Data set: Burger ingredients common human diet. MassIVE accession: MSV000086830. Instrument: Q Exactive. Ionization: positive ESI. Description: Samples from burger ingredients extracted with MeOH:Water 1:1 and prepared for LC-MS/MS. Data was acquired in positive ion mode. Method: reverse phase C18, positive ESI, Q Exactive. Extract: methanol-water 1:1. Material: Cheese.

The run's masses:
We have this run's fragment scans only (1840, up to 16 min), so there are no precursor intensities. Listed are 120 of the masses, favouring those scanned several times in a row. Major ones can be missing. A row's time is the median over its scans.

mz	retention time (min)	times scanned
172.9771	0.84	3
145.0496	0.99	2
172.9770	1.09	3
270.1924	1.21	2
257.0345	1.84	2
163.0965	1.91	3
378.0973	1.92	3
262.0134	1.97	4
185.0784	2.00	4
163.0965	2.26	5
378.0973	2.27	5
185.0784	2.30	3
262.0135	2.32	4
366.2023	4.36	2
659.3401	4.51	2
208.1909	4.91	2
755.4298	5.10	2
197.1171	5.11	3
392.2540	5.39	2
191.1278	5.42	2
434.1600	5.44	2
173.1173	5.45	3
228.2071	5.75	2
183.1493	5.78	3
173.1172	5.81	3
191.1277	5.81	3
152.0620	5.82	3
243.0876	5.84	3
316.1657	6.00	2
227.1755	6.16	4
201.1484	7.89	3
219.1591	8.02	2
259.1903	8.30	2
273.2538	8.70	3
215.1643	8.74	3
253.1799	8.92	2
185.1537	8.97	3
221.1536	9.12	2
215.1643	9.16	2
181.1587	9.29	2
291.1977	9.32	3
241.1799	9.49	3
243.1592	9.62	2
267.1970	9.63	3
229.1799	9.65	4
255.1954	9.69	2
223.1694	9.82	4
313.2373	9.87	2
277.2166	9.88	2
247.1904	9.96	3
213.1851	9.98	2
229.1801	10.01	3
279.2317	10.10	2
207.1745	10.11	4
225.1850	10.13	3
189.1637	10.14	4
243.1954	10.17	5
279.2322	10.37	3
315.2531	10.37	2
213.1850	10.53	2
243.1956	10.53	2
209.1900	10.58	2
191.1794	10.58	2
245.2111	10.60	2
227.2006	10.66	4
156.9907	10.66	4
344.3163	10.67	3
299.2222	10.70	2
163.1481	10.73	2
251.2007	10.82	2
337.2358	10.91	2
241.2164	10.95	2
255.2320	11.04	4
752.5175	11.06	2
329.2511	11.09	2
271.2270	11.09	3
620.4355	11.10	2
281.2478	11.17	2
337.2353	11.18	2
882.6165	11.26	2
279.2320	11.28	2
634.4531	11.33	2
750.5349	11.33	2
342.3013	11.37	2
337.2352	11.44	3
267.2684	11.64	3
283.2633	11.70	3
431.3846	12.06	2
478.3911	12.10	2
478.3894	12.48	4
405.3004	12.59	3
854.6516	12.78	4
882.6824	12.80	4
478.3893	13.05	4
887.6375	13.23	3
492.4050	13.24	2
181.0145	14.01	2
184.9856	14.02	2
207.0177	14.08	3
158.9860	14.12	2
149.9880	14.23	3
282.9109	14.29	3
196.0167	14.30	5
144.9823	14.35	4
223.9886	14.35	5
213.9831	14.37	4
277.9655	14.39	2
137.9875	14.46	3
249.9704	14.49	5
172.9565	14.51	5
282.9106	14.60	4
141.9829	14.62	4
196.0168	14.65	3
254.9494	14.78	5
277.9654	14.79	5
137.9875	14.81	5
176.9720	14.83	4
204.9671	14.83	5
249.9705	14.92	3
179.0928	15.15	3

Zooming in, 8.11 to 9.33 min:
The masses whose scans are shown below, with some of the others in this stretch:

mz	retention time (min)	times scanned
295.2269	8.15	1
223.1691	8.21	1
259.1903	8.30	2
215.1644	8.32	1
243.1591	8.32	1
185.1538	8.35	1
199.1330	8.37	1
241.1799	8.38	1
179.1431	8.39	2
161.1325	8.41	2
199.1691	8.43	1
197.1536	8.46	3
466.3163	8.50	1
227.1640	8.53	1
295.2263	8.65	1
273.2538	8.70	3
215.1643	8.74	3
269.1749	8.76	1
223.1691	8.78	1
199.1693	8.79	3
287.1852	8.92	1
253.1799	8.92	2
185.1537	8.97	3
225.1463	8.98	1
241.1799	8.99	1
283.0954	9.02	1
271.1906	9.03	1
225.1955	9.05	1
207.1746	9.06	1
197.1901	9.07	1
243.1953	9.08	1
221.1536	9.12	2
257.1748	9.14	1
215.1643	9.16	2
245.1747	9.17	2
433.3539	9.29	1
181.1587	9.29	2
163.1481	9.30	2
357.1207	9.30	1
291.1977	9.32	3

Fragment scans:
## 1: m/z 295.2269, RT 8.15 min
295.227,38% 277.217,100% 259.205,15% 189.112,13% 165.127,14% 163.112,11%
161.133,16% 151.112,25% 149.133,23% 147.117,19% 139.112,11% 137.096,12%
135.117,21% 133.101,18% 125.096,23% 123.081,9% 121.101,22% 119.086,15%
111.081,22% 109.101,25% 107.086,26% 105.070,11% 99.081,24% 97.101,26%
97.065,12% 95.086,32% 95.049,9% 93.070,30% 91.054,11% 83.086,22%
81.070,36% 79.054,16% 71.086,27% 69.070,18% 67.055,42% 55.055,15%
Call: Composition C18H31O3+; not identified further. Confidence 1.00.
Peaks:
  m/z 55.055 C4H7+
  m/z 67.055 C5H7+
  m/z 69.070 C5H9+
  m/z 71.086 C5H11+
  m/z 79.054 C6H7+
  m/z 81.070 C6H9+
  m/z 83.086 C6H11+
  m/z 91.054 C7H7+
  m/z 93.070 C7H9+
  m/z 95.049 C6H7O+
  m/z 95.086 C7H11+
  m/z 97.065 C6H9O+ (C12H22O2 lost)
  m/z 97.101 C7H13+ (C11H18O3 lost)
  m/z 99.081 C6H11O+ (C12H20O2 lost)
  m/z 105.070 C8H9+ (C10H22O3 lost)
  m/z 107.086 C8H11+ (C10H20O3 lost)
  m/z 109.101 C8H13+ (C10H18O3 lost)
  m/z 111.081 C7H11O+ (C11H20O2 lost)
  m/z 119.086 C9H11+ (C9H20O3 lost)
  m/z 121.101 C9H13+ (C9H18O3 lost)
  m/z 123.081 C8H11O+ (C10H20O2 lost)
  m/z 125.096 C8H13O+ (C10H18O2 lost)
  m/z 133.101 C10H13+ (C8H18O3 lost)
  m/z 135.117 C10H15+ (C8H16O3 lost)
  m/z 137.096 C9H13O+ (C9H18O2 lost)
  m/z 139.112 C9H15O+ (C9H16O2 lost)
  m/z 147.117 C11H15+ (C7H16O3 lost)
  m/z 149.133 C11H17+ (C7H14O3 lost)
  m/z 151.112 C10H15O+ (C8H16O2 lost)
  m/z 161.133 C12H17+ (C6H14O3 lost)
  m/z 163.112 C11H15O+ (C7H16O2 lost)
  m/z 165.127 C11H17O+ (C7H14O2 lost)
  m/z 259.205 C18H27O+ (2 H2O lost)
  m/z 277.217 C18H29O2+ (H2O lost)
  m/z 295.227 C18H31O3+ (precursor)

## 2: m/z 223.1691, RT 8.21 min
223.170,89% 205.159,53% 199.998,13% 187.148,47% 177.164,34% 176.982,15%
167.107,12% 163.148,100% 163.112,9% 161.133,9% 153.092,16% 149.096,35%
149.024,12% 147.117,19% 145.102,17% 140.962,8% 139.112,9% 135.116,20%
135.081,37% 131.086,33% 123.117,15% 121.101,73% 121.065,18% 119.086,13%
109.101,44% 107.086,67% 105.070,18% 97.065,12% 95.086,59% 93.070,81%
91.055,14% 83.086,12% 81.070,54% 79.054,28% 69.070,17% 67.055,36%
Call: Composition C14H23O2+; not identified further. Confidence 1.00.
Peaks:
  m/z 67.055 C5H7+ (C9H16O2 lost)
  m/z 69.070 C5H9+ (C9H14O2 lost)
  m/z 79.054 C6H7+ (C8H16O2 lost)
  m/z 81.070 C6H9+ (C8H14O2 lost)
  m/z 83.086 C6H11+ (C8H12O2 lost)
  m/z 91.055 C7H7+ (C7H16O2 lost)
  m/z 93.070 C7H9+ (C7H14O2 lost)
  m/z 95.086 C7H11+ (C7H12O2 lost)
  m/z 97.065 C6H9O+ (C8H14O lost)
  m/z 105.070 C8H9+ (C6H14O2 lost)
  m/z 107.086 C8H11+ (C6H12O2 lost)
  m/z 109.101 C8H13+ (C6H10O2 lost)
  m/z 119.086 C9H11+ (C5H12O2 lost)
  m/z 121.065 C8H9O+ (C6H14O lost)
  m/z 121.101 C9H13+ (C5H10O2 lost)
  m/z 123.117 C9H15+ (C5H8O2 lost)
  m/z 135.081 C9H11O+ (C5H12O lost)
  m/z 135.116 C10H15+ (C4H8O2 lost)
  m/z 139.112 C9H15O+ (C5H8O lost)
  m/z 145.102 C11H13+
  m/z 147.117 C11H15+ (C3H8O2 lost)
  m/z 149.096 C10H13O+ (C4H10O lost)
  m/z 153.092 C9H13O2+ (C5H10 lost)
  m/z 161.133 C12H17+ (C2H6O2 lost)
  m/z 163.112 C11H15O+ (C3H8O lost)
  m/z 163.148 C12H19+ (C2H4O2 lost)
  m/z 167.107 C10H15O2+ (C4H8 lost)
  m/z 177.164 C13H21+ (CH2O2 lost)
  m/z 187.148 C14H19+ (2 H2O lost)
  m/z 205.159 C14H21O+ (H2O lost)
  m/z 223.170 C14H23O2+ (precursor)

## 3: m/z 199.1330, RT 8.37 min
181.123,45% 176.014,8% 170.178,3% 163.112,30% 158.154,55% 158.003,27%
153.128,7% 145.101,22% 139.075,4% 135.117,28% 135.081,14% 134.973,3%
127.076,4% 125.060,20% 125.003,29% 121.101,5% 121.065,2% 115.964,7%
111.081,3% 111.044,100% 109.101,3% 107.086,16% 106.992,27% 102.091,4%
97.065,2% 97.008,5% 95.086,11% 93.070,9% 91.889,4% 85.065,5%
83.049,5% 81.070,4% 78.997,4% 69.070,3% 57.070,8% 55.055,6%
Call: C11H19O3+; most likely C11H18O3 as [M+H]+. No structure assigned. Confidence 0.93.
Peaks:
  m/z 55.055 C4H7+ (C7H12O3 lost)
  m/z 57.070 C4H9+ (C7H10O3 lost)
  m/z 81.070 C6H9+ (C5H10O3 lost)
  m/z 83.049 C5H7O+ (C6H12O2 lost)
  m/z 85.065 C5H9O+ (C6H10O2 lost)
  m/z 93.070 C7H9+ (C4H10O3 lost)
  m/z 95.086 C7H11+ (C4H8O3 lost)
  m/z 107.086 C8H11+ (C3H8O3 lost)
  m/z 111.044 C6H7O2+ (C5H12O lost)
  m/z 121.101 C9H13+ (C2H6O3 lost)
  m/z 125.060 C7H9O2+ (C4H10O lost)
  m/z 135.081 C9H11O+
  m/z 135.117 C10H15+ (CH2O2 + H2O lost)
  m/z 145.101 C11H13+ (3 H2O lost)
  m/z 153.128 C10H17O+ (CH2O2 lost)
  m/z 163.112 C11H15O+ (2 H2O lost)
  m/z 181.123 C11H17O2+ (H2O lost)

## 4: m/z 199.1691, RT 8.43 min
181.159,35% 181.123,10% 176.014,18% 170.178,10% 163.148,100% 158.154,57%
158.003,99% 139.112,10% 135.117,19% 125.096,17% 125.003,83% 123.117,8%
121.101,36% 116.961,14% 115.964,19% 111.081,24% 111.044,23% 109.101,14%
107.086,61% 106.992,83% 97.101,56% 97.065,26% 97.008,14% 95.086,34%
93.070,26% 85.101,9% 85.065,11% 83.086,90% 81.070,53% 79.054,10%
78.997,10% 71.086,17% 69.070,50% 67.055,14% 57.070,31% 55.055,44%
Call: Composition C12H23O2+; not identified further. Confidence 1.00.
Peaks:
  m/z 55.055 C4H7+ (C8H16O2 lost)
  m/z 57.070 C4H9+ (C8H14O2 lost)
  m/z 67.055 C5H7+ (C7H16O2 lost)
  m/z 69.070 C5H9+ (C7H14O2 lost)
  m/z 71.086 C5H11+ (C7H12O2 lost)
  m/z 79.054 C6H7+
  m/z 81.070 C6H9+ (C6H14O2 lost)
  m/z 83.086 C6H11+ (C6H12O2 lost)
  m/z 85.065 C5H9O+ (C7H14O lost)
  m/z 85.101 C6H13+ (C6H10O2 lost)
  m/z 93.070 C7H9+
  m/z 95.086 C7H11+ (C5H12O2 lost)
  m/z 97.065 C6H9O+ (C6H14O lost)
  m/z 97.101 C7H13+ (C5H10O2 lost)
  m/z 107.086 C8H11+
  m/z 109.101 C8H13+ (C4H10O2 lost)
  m/z 111.081 C7H11O+ (C5H12O lost)
  m/z 121.101 C9H13+
  m/z 123.117 C9H15+ (C3H8O2 lost)
  m/z 125.096 C8H13O+ (C4H10O lost)
  m/z 135.117 C10H15+
  m/z 139.112 C9H15O+ (C3H8O lost)
  m/z 163.148 C12H19+ (2 H2O lost)
  m/z 181.159 C12H21O+ (H2O lost)

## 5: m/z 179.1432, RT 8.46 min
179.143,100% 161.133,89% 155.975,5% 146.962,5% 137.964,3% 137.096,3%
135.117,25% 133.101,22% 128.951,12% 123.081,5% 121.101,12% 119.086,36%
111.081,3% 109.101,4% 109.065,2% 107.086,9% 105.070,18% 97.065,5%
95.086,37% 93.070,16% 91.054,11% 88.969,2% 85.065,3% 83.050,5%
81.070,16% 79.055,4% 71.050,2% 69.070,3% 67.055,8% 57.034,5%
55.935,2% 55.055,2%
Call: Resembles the [M+H-2H2O]+ spectrum of 10-Hydroxydecanoic acid (O=C(O)CCCCCCCCCO, m/z 153.1274); the precursor differs by +C2H2. Ion formula C12H19O+. Suggests C2H2 more (two carbons and a double bond). The scaffold is a hypothesis.
Peaks:
  m/z 55.055 C4H7+ (C8H12O lost)
  m/z 57.034 C3H5O+ (C9H14 lost)
  m/z 67.055 C5H7+ (C7H12O lost)
  m/z 69.070 C5H9+ (C7H10O lost)
  m/z 71.050 C4H7O+ (C8H12 lost)
  m/z 79.055 C6H7+ (C6H12O lost)
  m/z 81.070 C6H9+ (C6H10O lost)
  m/z 83.050 C5H7O+ (C7H12 lost)
  m/z 85.065 C5H9O+ (C7H10 lost)
  m/z 91.054 C7H7+ (C5H12O lost)
  m/z 93.070 C7H9+ (C5H10O lost)
  m/z 95.086 C7H11+ (C5H8O lost)
  m/z 97.065 C6H9O+ (C6H10 lost)
  m/z 105.070 C8H9+ (C4H10O lost)
  m/z 107.086 C8H11+ (C4H8O lost)
  m/z 109.065 C7H9O+ (C5H10 lost)
  m/z 109.101 C8H13+ (C4H6O lost)
  m/z 111.081 C7H11O+ (C5H8 lost)
  m/z 119.086 C9H11+ (C3H8O lost)
  m/z 121.101 C9H13+ (C3H6O lost)
  m/z 123.081 C8H11O+ (C4H8 lost)
  m/z 133.101 C10H13+ (C2H6O lost)
  m/z 135.117 C10H15+ (C2H4O lost)
  m/z 137.096 C9H13O+ (C3H6 lost)
  m/z 161.133 C12H17+ (H2O lost)
  m/z 179.143 C12H19O+ (precursor)

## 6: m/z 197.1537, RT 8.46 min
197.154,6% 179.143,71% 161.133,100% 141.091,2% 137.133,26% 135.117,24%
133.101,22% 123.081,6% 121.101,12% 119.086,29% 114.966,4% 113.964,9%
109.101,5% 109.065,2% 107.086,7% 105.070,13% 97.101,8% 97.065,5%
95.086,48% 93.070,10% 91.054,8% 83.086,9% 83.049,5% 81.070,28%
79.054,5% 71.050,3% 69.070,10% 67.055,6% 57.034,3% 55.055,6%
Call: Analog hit: 10-Hydroxydecanoic acid | O=C(O)CCCCCCCCCO | [M+H-H2O]+ | delta +26.0157 | +C2H2. Ion formula C12H21O2+. Likely change: C2H2 more (two carbons and a double bond). The formula is firmer than the structure.
Peaks:
  m/z 55.055 C4H7+ (C8H14O2 lost)
  m/z 57.034 C3H5O+ (C9H16O lost)
  m/z 67.055 C5H7+ (C7H14O2 lost)
  m/z 69.070 C5H9+ (C7H12O2 lost)
  m/z 71.050 C4H7O+ (C8H14O lost)
  m/z 79.054 C6H7+ (C6H14O2 lost)
  m/z 81.070 C6H9+ (C6H12O2 lost)
  m/z 83.049 C5H7O+ (C7H14O lost)
  m/z 83.086 C6H11+ (C6H10O2 lost)
  m/z 91.054 C7H7+
  m/z 93.070 C7H9+ (C5H12O2 lost)
  m/z 95.086 C7H11+ (C5H10O2 lost)
  m/z 97.065 C6H9O+ (C6H12O lost)
  m/z 97.101 C7H13+ (C5H8O2 lost)
  m/z 105.070 C8H9+
  m/z 107.086 C8H11+ (C4H10O2 lost)
  m/z 109.065 C7H9O+ (C5H12O lost)
  m/z 109.101 C8H13+ (C4H8O2 lost)
  m/z 119.086 C9H11+
  m/z 121.101 C9H13+ (C3H8O2 lost)
  m/z 123.081 C8H11O+ (C4H10O lost)
  m/z 133.101 C10H13+
  m/z 135.117 C10H15+ (C2H6O2 lost)
  m/z 137.133 C10H17+ (C2H4O2 lost)
  m/z 141.091 C8H13O2+ (C4H8 lost)
  m/z 161.133 C12H17+ (2 H2O lost)
  m/z 179.143 C12H19O+ (H2O lost)
  m/z 197.154 C12H21O2+ (precursor)

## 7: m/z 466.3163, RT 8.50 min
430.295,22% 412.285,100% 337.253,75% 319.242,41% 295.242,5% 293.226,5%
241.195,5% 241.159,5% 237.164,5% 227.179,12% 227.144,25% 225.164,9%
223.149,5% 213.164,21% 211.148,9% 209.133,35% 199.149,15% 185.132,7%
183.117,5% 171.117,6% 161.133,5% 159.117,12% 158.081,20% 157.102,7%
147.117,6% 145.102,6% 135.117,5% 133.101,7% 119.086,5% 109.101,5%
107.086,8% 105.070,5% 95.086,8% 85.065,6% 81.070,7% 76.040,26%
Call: glycocholic acid, C26H43NO6, [M+H]+, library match (level 2). SMILES CC(CCC(O)=NCC(=O)O)C1CCC2C3C(O)CC4CC(O)CCC4(C)C3CC(O)C12C. Belongs to Lipids and lipid-like molecules > Steroids and steroid derivatives.
Peaks:
  m/z 76.040 C2H6NO2+
  m/z 81.070 C6H9+
  m/z 85.065 C5H9O+
  m/z 95.086 C7H11+
  m/z 105.070 C8H9+
  m/z 107.086 C8H11+
  m/z 109.101 C8H13+
  m/z 119.086 C9H11+
  m/z 133.101 C10H13+
  m/z 135.117 C10H15+
  m/z 145.102 C11H13+
  m/z 147.117 C11H15+
  m/z 157.102 C12H13+
  m/z 158.081 C7H12NO3+ (*C(C)CCC(O)=NCC(=O)O)
  m/z 159.117 C12H15+
  m/z 161.133 C12H17+
  m/z 171.117 C13H15+
  m/z 183.117 C14H15+
  m/z 185.132 C14H17+
  m/z 199.149 C15H19+
  m/z 209.133 C16H17+
  m/z 211.148 C16H19+
  m/z 213.164 C16H21+
  m/z 223.149 C17H19+
  m/z 225.164 C17H21+
  m/z 227.144 C16H19O+
  m/z 227.179 C17H23+
  m/z 237.164 C18H21+
  m/z 241.159 C17H21O+
  m/z 241.195 C18H25+
  m/z 319.242 C24H31+
  m/z 337.253 C24H33O+
  m/z 412.285 C26H38NO3+ (3 H2O lost)
  m/z 430.295 C26H40NO4+ (2 H2O lost)

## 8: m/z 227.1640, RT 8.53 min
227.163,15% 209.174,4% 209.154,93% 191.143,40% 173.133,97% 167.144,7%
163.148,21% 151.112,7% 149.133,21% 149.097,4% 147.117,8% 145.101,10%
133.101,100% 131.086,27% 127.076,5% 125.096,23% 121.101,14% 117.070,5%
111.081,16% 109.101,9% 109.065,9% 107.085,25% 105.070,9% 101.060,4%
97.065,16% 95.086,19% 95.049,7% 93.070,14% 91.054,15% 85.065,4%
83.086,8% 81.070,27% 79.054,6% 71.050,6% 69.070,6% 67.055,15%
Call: Composition C13H23O3+; not identified further. Confidence 1.00.
Peaks:
  m/z 67.055 C5H7+ (C8H16O3 lost)
  m/z 69.070 C5H9+ (C8H14O3 lost)
  m/z 71.050 C4H7O+ (C9H16O2 lost)
  m/z 79.054 C6H7+ (C7H16O3 lost)
  m/z 81.070 C6H9+ (C7H14O3 lost)
  m/z 83.086 C6H11+ (C7H12O3 lost)
  m/z 91.054 C7H7+
  m/z 93.070 C7H9+ (C6H14O3 lost)
  m/z 95.049 C6H7O+ (C7H16O2 lost)
  m/z 95.086 C7H11+ (C6H12O3 lost)
  m/z 97.065 C6H9O+ (C7H14O2 lost)
  m/z 101.060 C5H9O2+ (C8H14O lost)
  m/z 105.070 C8H9+
  m/z 107.085 C8H11+ (C5H12O3 lost)
  m/z 109.065 C7H9O+ (C6H14O2 lost)
  m/z 109.101 C8H13+ (C5H10O3 lost)
  m/z 111.081 C7H11O+ (C6H12O2 lost)
  m/z 117.070 C9H9+
  m/z 121.101 C9H13+ (C4H10O3 lost)
  m/z 125.096 C8H13O+ (C5H10O2 lost)
  m/z 127.076 C7H11O2+ (C6H12O lost)
  m/z 131.086 C10H11+
  m/z 133.101 C10H13+
  m/z 145.101 C11H13+
  m/z 147.117 C11H15+
  m/z 149.133 C11H17+ (C2H6O3 lost)
  m/z 151.112 C10H15O+ (C3H8O2 lost)
  m/z 163.148 C12H19+ (CH2O2 + H2O lost)
  m/z 167.144 C11H19O+ (C2H4O2 lost)
  m/z 173.133 C13H17+ (3 H2O lost)
  m/z 191.143 C13H19O+ (2 H2O lost)
  m/z 209.154 C13H21O2+ (H2O lost)
  m/z 227.163 C13H23O3+ (precursor)

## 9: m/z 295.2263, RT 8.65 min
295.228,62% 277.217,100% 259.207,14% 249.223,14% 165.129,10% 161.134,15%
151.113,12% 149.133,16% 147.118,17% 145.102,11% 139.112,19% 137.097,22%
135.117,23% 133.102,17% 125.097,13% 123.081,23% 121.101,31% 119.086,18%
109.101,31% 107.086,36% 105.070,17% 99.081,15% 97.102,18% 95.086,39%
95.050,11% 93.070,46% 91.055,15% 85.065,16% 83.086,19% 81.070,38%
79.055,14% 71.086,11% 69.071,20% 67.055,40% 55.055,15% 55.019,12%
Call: Composition C18H31O3+; not identified further. Confidence 1.00.
Peaks:
  m/z 55.019 C3H3O+
  m/z 55.055 C4H7+
  m/z 67.055 C5H7+
  m/z 69.071 C5H9+
  m/z 71.086 C5H11+
  m/z 79.055 C6H7+
  m/z 81.070 C6H9+
  m/z 83.086 C6H11+
  m/z 85.065 C5H9O+
  m/z 91.055 C7H7+
  m/z 93.070 C7H9+
  m/z 95.050 C6H7O+
  m/z 95.086 C7H11+
  m/z 97.102 C7H13+ (C11H18O3 lost)
  m/z 99.081 C6H11O+ (C12H20O2 lost)
  m/z 105.070 C8H9+ (C10H22O3 lost)
  m/z 107.086 C8H11+ (C10H20O3 lost)
  m/z 109.101 C8H13+ (C10H18O3 lost)
  m/z 119.086 C9H11+ (C9H20O3 lost)
  m/z 121.101 C9H13+ (C9H18O3 lost)
  m/z 123.081 C8H11O+ (C10H20O2 lost)
  m/z 125.097 C8H13O+ (C10H18O2 lost)
  m/z 133.102 C10H13+ (C8H18O3 lost)
  m/z 135.117 C10H15+ (C8H16O3 lost)
  m/z 137.097 C9H13O+ (C9H18O2 lost)
  m/z 139.112 C9H15O+ (C9H16O2 lost)
  m/z 145.102 C11H13+
  m/z 147.118 C11H15+ (C7H16O3 lost)
  m/z 149.133 C11H17+ (C7H14O3 lost)
  m/z 151.113 C10H15O+ (C8H16O2 lost)
  m/z 161.134 C12H17+ (C6H14O3 lost)
  m/z 277.217 C18H29O2+ (H2O lost)
  m/z 295.228 C18H31O3+ (precursor)

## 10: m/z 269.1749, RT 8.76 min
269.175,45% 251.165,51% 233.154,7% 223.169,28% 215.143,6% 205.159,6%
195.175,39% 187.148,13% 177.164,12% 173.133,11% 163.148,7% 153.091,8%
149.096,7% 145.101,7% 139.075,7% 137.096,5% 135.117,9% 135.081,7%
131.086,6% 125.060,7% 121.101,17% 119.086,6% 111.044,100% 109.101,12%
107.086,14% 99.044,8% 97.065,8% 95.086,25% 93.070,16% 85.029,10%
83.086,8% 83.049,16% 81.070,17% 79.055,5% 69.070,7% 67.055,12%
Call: Composition C15H25O4+; not identified further. Confidence 0.99.
Peaks:
  m/z 67.055 C5H7+
  m/z 69.070 C5H9+
  m/z 79.055 C6H7+ (C9H18O4 lost)
  m/z 81.070 C6H9+ (C9H16O4 lost)
  m/z 83.049 C5H7O+ (C10H18O3 lost)
  m/z 83.086 C6H11+ (C9H14O4 lost)
  m/z 85.029 C4H5O2+ (C11H20O2 lost)
  m/z 93.070 C7H9+ (C8H16O4 lost)
  m/z 95.086 C7H11+ (C8H14O4 lost)
  m/z 97.065 C6H9O+ (C9H16O3 lost)
  m/z 99.044 C5H7O2+ (C10H18O2 lost)
  m/z 107.086 C8H11+ (C7H14O4 lost)
  m/z 109.101 C8H13+ (C7H12O4 lost)
  m/z 111.044 C6H7O2+ (C9H18O2 lost)
  m/z 119.086 C9H11+ (C6H14O4 lost)
  m/z 121.101 C9H13+ (C6H12O4 lost)
  m/z 125.060 C7H9O2+ (C8H16O2 lost)
  m/z 131.086 C10H11+
  m/z 135.081 C9H11O+ (C6H14O3 lost)
  m/z 135.117 C10H15+ (C5H10O4 lost)
  m/z 137.096 C9H13O+ (C6H12O3 lost)
  m/z 139.075 C8H11O2+ (C7H14O2 lost)
  m/z 145.101 C11H13+
  m/z 149.096 C10H13O+ (C5H12O3 lost)
  m/z 153.091 C9H13O2+ (C6H12O2 lost)
  m/z 163.148 C12H19+ (C3H6O4 lost)
  m/z 173.133 C13H17+
  m/z 177.164 C13H21+ (C2H4O4 lost)
  m/z 187.148 C14H19+
  m/z 195.175 C13H23O+ (C2H2O3 lost)
  m/z 205.159 C14H21O+ (CH2O2 + H2O lost)
  m/z 215.143 C15H19O+ (3 H2O lost)
  m/z 223.169 C14H23O2+ (CH2O2 lost)
  m/z 233.154 C15H21O2+ (2 H2O lost)
  m/z 251.165 C15H23O3+ (H2O lost)
  m/z 269.175 C15H25O4+ (precursor)

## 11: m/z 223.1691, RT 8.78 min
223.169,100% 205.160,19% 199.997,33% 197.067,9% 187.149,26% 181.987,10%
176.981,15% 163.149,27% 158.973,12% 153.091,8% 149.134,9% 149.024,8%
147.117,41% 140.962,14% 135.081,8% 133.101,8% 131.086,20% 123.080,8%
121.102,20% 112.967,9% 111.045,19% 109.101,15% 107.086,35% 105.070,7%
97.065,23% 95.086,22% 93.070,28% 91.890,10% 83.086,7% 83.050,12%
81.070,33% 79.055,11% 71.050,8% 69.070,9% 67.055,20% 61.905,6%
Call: Composition C14H23O2+; not identified further. Confidence 0.99.
Peaks:
  m/z 67.055 C5H7+ (C9H16O2 lost)
  m/z 69.070 C5H9+ (C9H14O2 lost)
  m/z 71.050 C4H7O+ (C10H16O lost)
  m/z 79.055 C6H7+ (C8H16O2 lost)
  m/z 81.070 C6H9+ (C8H14O2 lost)
  m/z 83.050 C5H7O+ (C9H16O lost)
  m/z 83.086 C6H11+ (C8H12O2 lost)
  m/z 93.070 C7H9+ (C7H14O2 lost)
  m/z 95.086 C7H11+ (C7H12O2 lost)
  m/z 97.065 C6H9O+ (C8H14O lost)
  m/z 105.070 C8H9+ (C6H14O2 lost)
  m/z 107.086 C8H11+ (C6H12O2 lost)
  m/z 109.101 C8H13+ (C6H10O2 lost)
  m/z 111.045 C6H7O2+ (C8H16 lost)
  m/z 121.102 C9H13+ (C5H10O2 lost)
  m/z 123.080 C8H11O+ (C6H12O lost)
  m/z 133.101 C10H13+ (C4H10O2 lost)
  m/z 135.081 C9H11O+ (C5H12O lost)
  m/z 147.117 C11H15+ (C3H8O2 lost)
  m/z 153.091 C9H13O2+ (C5H10 lost)
  m/z 163.149 C12H19+ (C2H4O2 lost)
  m/z 187.149 C14H19+ (2 H2O lost)
  m/z 205.160 C14H21O+ (H2O lost)
  m/z 223.169 C14H23O2+ (precursor)

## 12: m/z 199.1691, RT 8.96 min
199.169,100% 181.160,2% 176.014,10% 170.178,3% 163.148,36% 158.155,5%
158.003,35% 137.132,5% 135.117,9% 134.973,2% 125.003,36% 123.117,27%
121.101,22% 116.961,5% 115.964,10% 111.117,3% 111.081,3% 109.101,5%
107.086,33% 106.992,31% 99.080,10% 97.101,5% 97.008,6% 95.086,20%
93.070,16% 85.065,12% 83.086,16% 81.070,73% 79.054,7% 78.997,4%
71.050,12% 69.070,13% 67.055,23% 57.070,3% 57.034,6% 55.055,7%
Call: Composition C12H23O2+; not identified further. Confidence 1.00.
Peaks:
  m/z 55.055 C4H7+ (C8H16O2 lost)
  m/z 57.034 C3H5O+ (C9H18O lost)
  m/z 67.055 C5H7+ (C7H16O2 lost)
  m/z 69.070 C5H9+ (C7H14O2 lost)
  m/z 71.050 C4H7O+ (C8H16O lost)
  m/z 79.054 C6H7+
  m/z 81.070 C6H9+ (C6H14O2 lost)
  m/z 83.086 C6H11+ (C6H12O2 lost)
  m/z 85.065 C5H9O+ (C7H14O lost)
  m/z 93.070 C7H9+
  m/z 95.086 C7H11+ (C5H12O2 lost)
  m/z 97.101 C7H13+ (C5H10O2 lost)
  m/z 99.080 C6H11O+ (C6H12O lost)
  m/z 107.086 C8H11+
  m/z 109.101 C8H13+ (C4H10O2 lost)
  m/z 111.081 C7H11O+ (C5H12O lost)
  m/z 111.117 C8H15+ (C4H8O2 lost)
  m/z 121.101 C9H13+
  m/z 123.117 C9H15+ (C3H8O2 lost)
  m/z 135.117 C10H15+
  m/z 137.132 C10H17+ (C2H6O2 lost)
  m/z 163.148 C12H19+ (2 H2O lost)
  m/z 199.169 C12H23O2+ (precursor)

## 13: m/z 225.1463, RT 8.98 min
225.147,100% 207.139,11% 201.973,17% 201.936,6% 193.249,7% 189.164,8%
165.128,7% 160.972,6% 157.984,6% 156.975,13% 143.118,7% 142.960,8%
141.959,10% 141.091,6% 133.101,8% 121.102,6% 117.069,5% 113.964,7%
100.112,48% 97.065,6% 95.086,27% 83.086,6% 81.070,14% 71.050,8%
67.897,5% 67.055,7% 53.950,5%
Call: Composition C11H22NaO3+; not identified further. This ion alone may not settle the call.

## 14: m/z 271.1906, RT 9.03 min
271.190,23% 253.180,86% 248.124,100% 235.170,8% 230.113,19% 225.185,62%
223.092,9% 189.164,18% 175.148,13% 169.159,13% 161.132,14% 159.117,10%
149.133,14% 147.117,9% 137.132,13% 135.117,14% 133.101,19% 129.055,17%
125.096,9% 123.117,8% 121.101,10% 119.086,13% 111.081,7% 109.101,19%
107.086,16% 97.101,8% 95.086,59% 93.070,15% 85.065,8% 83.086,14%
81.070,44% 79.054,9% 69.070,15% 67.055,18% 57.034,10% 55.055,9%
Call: C15H27O4+; most likely C15H26O4 as [M+H]+. No structure assigned. Confidence 0.79.
Peaks:
  m/z 55.055 C4H7+
  m/z 57.034 C3H5O+
  m/z 67.055 C5H7+
  m/z 69.070 C5H9+
  m/z 79.054 C6H7+ (C9H20O4 lost)
  m/z 81.070 C6H9+ (C9H18O4 lost)
  m/z 83.086 C6H11+ (C9H16O4 lost)
  m/z 85.065 C5H9O+ (C10H18O3 lost)
  m/z 93.070 C7H9+ (C8H18O4 lost)
  m/z 95.086 C7H11+ (C8H16O4 lost)
  m/z 97.101 C7H13+ (C8H14O4 lost)
  m/z 107.086 C8H11+ (C7H16O4 lost)
  m/z 109.101 C8H13+ (C7H14O4 lost)
  m/z 111.081 C7H11O+ (C8H16O3 lost)
  m/z 119.086 C9H11+
  m/z 121.101 C9H13+ (C6H14O4 lost)
  m/z 123.117 C9H15+ (C6H12O4 lost)
  m/z 125.096 C8H13O+ (C7H14O3 lost)
  m/z 129.055 C6H9O3+ (C9H18O lost)
  m/z 133.101 C10H13+
  m/z 135.117 C10H15+ (C5H12O4 lost)
  m/z 137.132 C10H17+ (C5H10O4 lost)
  m/z 147.117 C11H15+
  m/z 149.133 C11H17+ (C4H10O4 lost)
  m/z 159.117 C12H15+
  m/z 161.132 C12H17+
  m/z 169.159 C11H21O+ (C4H6O3 lost)
  m/z 175.148 C13H19+
  m/z 189.164 C14H21+
  m/z 225.185 C14H25O2+ (CH2O2 lost)
  m/z 235.170 C15H23O2+ (2 H2O lost)
  m/z 253.180 C15H25O3+ (H2O lost)
  m/z 271.190 C15H27O4+ (precursor)

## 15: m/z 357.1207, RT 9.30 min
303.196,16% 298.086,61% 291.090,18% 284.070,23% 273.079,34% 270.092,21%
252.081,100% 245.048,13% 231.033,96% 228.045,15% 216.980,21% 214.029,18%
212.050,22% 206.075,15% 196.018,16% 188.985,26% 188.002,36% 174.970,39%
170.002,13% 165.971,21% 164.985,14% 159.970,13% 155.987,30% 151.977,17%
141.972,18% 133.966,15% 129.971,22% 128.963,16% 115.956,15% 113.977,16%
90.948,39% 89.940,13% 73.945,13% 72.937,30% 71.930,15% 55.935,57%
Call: Probably not a sample metabolite as such: iron adduct ion, FeC11H26N4O4Na+. Confidence 0.84.

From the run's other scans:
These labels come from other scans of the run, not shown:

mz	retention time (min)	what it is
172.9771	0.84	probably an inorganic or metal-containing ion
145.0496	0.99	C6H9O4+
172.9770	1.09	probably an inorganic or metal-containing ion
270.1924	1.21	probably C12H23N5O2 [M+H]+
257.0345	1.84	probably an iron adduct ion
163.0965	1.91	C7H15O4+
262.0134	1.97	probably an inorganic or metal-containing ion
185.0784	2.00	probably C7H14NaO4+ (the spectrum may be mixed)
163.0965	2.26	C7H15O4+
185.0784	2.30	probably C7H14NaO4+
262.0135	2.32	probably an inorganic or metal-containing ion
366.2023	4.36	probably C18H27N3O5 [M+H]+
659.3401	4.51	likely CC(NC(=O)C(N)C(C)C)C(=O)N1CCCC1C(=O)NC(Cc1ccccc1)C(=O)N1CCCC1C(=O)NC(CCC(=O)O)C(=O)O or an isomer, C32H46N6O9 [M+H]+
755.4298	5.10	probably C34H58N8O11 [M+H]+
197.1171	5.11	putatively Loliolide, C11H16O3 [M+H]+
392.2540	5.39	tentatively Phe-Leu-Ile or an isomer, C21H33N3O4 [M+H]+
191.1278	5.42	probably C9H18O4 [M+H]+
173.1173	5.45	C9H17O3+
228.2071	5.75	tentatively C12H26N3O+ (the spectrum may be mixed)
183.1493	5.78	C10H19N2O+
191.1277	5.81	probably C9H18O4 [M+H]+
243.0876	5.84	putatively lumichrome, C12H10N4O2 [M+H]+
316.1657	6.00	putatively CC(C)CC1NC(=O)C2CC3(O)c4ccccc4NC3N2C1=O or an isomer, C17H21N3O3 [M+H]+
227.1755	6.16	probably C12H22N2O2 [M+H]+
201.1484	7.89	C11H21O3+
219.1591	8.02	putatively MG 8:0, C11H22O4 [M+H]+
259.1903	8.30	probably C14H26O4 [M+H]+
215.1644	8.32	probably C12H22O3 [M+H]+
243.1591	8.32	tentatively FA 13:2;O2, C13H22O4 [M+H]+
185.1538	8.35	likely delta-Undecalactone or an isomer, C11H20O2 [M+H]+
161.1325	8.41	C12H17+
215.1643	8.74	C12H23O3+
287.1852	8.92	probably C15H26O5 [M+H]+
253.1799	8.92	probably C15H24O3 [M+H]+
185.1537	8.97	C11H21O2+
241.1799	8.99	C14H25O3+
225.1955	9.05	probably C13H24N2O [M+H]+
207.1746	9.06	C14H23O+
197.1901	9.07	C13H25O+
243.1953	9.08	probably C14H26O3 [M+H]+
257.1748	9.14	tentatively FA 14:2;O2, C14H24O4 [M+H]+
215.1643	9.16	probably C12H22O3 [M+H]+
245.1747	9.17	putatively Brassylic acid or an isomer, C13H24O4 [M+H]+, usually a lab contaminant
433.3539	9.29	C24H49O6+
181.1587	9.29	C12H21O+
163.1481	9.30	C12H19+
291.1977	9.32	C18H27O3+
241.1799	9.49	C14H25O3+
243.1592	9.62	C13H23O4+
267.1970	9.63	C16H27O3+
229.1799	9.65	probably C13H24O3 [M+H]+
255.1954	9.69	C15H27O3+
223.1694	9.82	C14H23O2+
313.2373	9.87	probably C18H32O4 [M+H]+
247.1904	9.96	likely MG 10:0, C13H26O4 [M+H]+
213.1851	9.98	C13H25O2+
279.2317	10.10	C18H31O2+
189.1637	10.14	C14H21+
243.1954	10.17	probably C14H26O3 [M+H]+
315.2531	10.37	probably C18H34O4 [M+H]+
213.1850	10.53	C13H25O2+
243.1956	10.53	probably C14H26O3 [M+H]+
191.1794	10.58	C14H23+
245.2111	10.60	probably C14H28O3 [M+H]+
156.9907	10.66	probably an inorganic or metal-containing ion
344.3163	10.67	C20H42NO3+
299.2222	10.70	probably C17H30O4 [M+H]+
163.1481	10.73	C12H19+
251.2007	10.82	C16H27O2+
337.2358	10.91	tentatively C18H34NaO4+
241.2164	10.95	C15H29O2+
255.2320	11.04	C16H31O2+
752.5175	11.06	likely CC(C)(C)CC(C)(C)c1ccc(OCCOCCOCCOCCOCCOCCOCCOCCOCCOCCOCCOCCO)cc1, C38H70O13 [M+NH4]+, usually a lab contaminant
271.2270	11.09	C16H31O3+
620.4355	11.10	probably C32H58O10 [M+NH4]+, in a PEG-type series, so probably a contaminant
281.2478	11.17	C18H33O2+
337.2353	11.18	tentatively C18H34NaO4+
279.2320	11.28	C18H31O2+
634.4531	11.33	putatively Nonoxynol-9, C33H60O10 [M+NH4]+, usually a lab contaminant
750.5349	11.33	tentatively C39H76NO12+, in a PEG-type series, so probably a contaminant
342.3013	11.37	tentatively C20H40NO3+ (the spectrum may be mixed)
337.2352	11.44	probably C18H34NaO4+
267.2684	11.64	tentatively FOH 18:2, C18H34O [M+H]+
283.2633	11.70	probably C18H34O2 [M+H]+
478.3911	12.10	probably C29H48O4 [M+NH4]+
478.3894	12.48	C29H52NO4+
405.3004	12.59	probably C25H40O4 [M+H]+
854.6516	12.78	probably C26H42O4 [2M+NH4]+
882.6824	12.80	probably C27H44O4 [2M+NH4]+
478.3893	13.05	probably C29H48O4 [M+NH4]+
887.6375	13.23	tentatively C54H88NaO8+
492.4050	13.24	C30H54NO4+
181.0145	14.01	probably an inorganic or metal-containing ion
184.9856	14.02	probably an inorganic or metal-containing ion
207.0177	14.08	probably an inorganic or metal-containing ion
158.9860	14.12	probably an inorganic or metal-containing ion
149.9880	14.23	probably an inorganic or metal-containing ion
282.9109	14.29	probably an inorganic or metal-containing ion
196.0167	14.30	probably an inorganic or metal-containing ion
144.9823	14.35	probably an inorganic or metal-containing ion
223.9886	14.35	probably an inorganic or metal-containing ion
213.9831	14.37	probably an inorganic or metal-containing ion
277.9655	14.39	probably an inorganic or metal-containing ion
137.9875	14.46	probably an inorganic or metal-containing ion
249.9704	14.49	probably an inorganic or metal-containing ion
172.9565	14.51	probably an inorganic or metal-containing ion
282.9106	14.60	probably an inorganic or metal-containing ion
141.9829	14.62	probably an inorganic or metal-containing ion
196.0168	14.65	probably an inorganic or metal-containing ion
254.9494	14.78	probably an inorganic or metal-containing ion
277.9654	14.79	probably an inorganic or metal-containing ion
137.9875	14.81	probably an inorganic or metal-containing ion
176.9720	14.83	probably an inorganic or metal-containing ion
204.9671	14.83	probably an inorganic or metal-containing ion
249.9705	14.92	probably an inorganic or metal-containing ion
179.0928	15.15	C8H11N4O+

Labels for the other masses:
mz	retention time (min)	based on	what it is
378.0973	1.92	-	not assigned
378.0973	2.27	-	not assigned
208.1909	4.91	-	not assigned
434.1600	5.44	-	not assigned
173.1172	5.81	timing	probably [M+H-H2O]+ of the molecule that gives 191.1277 (C9H18O4)
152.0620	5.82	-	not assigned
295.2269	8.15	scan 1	C18H31O3+
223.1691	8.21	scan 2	C14H23O2+
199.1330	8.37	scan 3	probably C11H18O3 [M+H]+
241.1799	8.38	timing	probably [M+H-H2O]+ of the molecule that gives 259.1903 (C14H26O4)
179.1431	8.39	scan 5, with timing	probably [M+H-2H2O]+ of the molecule that gives 215.1644 (C12H22O3)
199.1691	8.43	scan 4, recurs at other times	C12H23O2+ (perhaps background, or a peak's tail)
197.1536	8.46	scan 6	C12H21O2+
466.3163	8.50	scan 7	putatively glycocholic acid, C26H43NO6 [M+H]+
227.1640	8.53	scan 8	C13H23O3+
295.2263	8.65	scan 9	C18H31O3+
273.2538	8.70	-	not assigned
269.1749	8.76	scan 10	C15H25O4+
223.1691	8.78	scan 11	C14H23O2+
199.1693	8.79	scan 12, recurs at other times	C12H23O2+ (perhaps background, or a peak's tail)
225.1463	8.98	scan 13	probably C11H22NaO3+
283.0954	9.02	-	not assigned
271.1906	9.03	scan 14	probably C15H26O4 [M+H]+
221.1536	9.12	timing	probably [M+H-2H2O]+ of the molecule that gives 257.1748 (tentatively FA 14:2;O2)
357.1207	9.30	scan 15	probably an iron adduct ion
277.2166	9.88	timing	probably [M+H-2H2O]+ of the molecule that gives 313.2373 (C18H32O4)
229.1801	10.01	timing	probably [M+H-H2O]+ of the molecule that gives 247.1904 (likely MG 10:0)
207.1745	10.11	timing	probably [M+H-2H2O]+ of the molecule that gives 243.1954 (C14H26O3)
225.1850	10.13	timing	probably [M+H-H2O]+ of the molecule that gives 243.1954 (C14H26O3)
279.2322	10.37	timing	probably [M+H-2H2O]+ of the molecule that gives 315.2531 (C18H34O4)
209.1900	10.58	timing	probably [M+H-2H2O]+ of the molecule that gives 245.2111 (C14H28O3)
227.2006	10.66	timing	probably [M+H-H2O]+ of the molecule that gives 245.2111 (C14H28O3)
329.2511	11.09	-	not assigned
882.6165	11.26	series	probably a PEG-type polymer or detergent, in a series 44.026 Da apart in neutral mass
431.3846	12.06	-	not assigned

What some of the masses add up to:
- At 5.81 min, 2 masses probably come from one molecule, C9H18O4: 191.1277 [M+H]+ and 173.1172 [M+H-H2O]+.
- At 8.30 min, 2 masses probably come from one molecule, C14H26O4: 259.1903 [M+H]+ and 241.1799 [M+H-H2O]+.
- At 8.32 min, 2 masses probably come from one molecule, C12H22O3: 215.1644 [M+H]+ and 179.1431 [M+H-2H2O]+.
- At 9.14 min, 2 masses probably come from one molecule, tentatively FA 14:2;O2 (C14H24O4): 257.1748 [M+H]+ and 221.1536 [M+H-2H2O]+.
- At 9.87 min, 2 masses probably come from one molecule, C18H32O4: 313.2373 [M+H]+ and 277.2166 [M+H-2H2O]+.
- At 9.96 min, 2 masses probably come from one molecule, likely MG 10:0 (C13H26O4): 247.1904 [M+H]+ and 229.1801 [M+H-H2O]+.
- At 10.17 min, 3 masses probably come from one molecule, C14H26O3: 243.1954 [M+H]+, 225.1850 [M+H-H2O]+ and 207.1745 [M+H-2H2O]+.
- At 10.37 min, 2 masses probably come from one molecule, C18H34O4: 315.2531 [M+H]+ and 279.2322 [M+H-2H2O]+.
- At 10.60 min, 3 masses probably come from one molecule, C14H28O3: 245.2111 [M+H]+, 227.2006 [M+H-H2O]+ and 209.1900 [M+H-2H2O]+.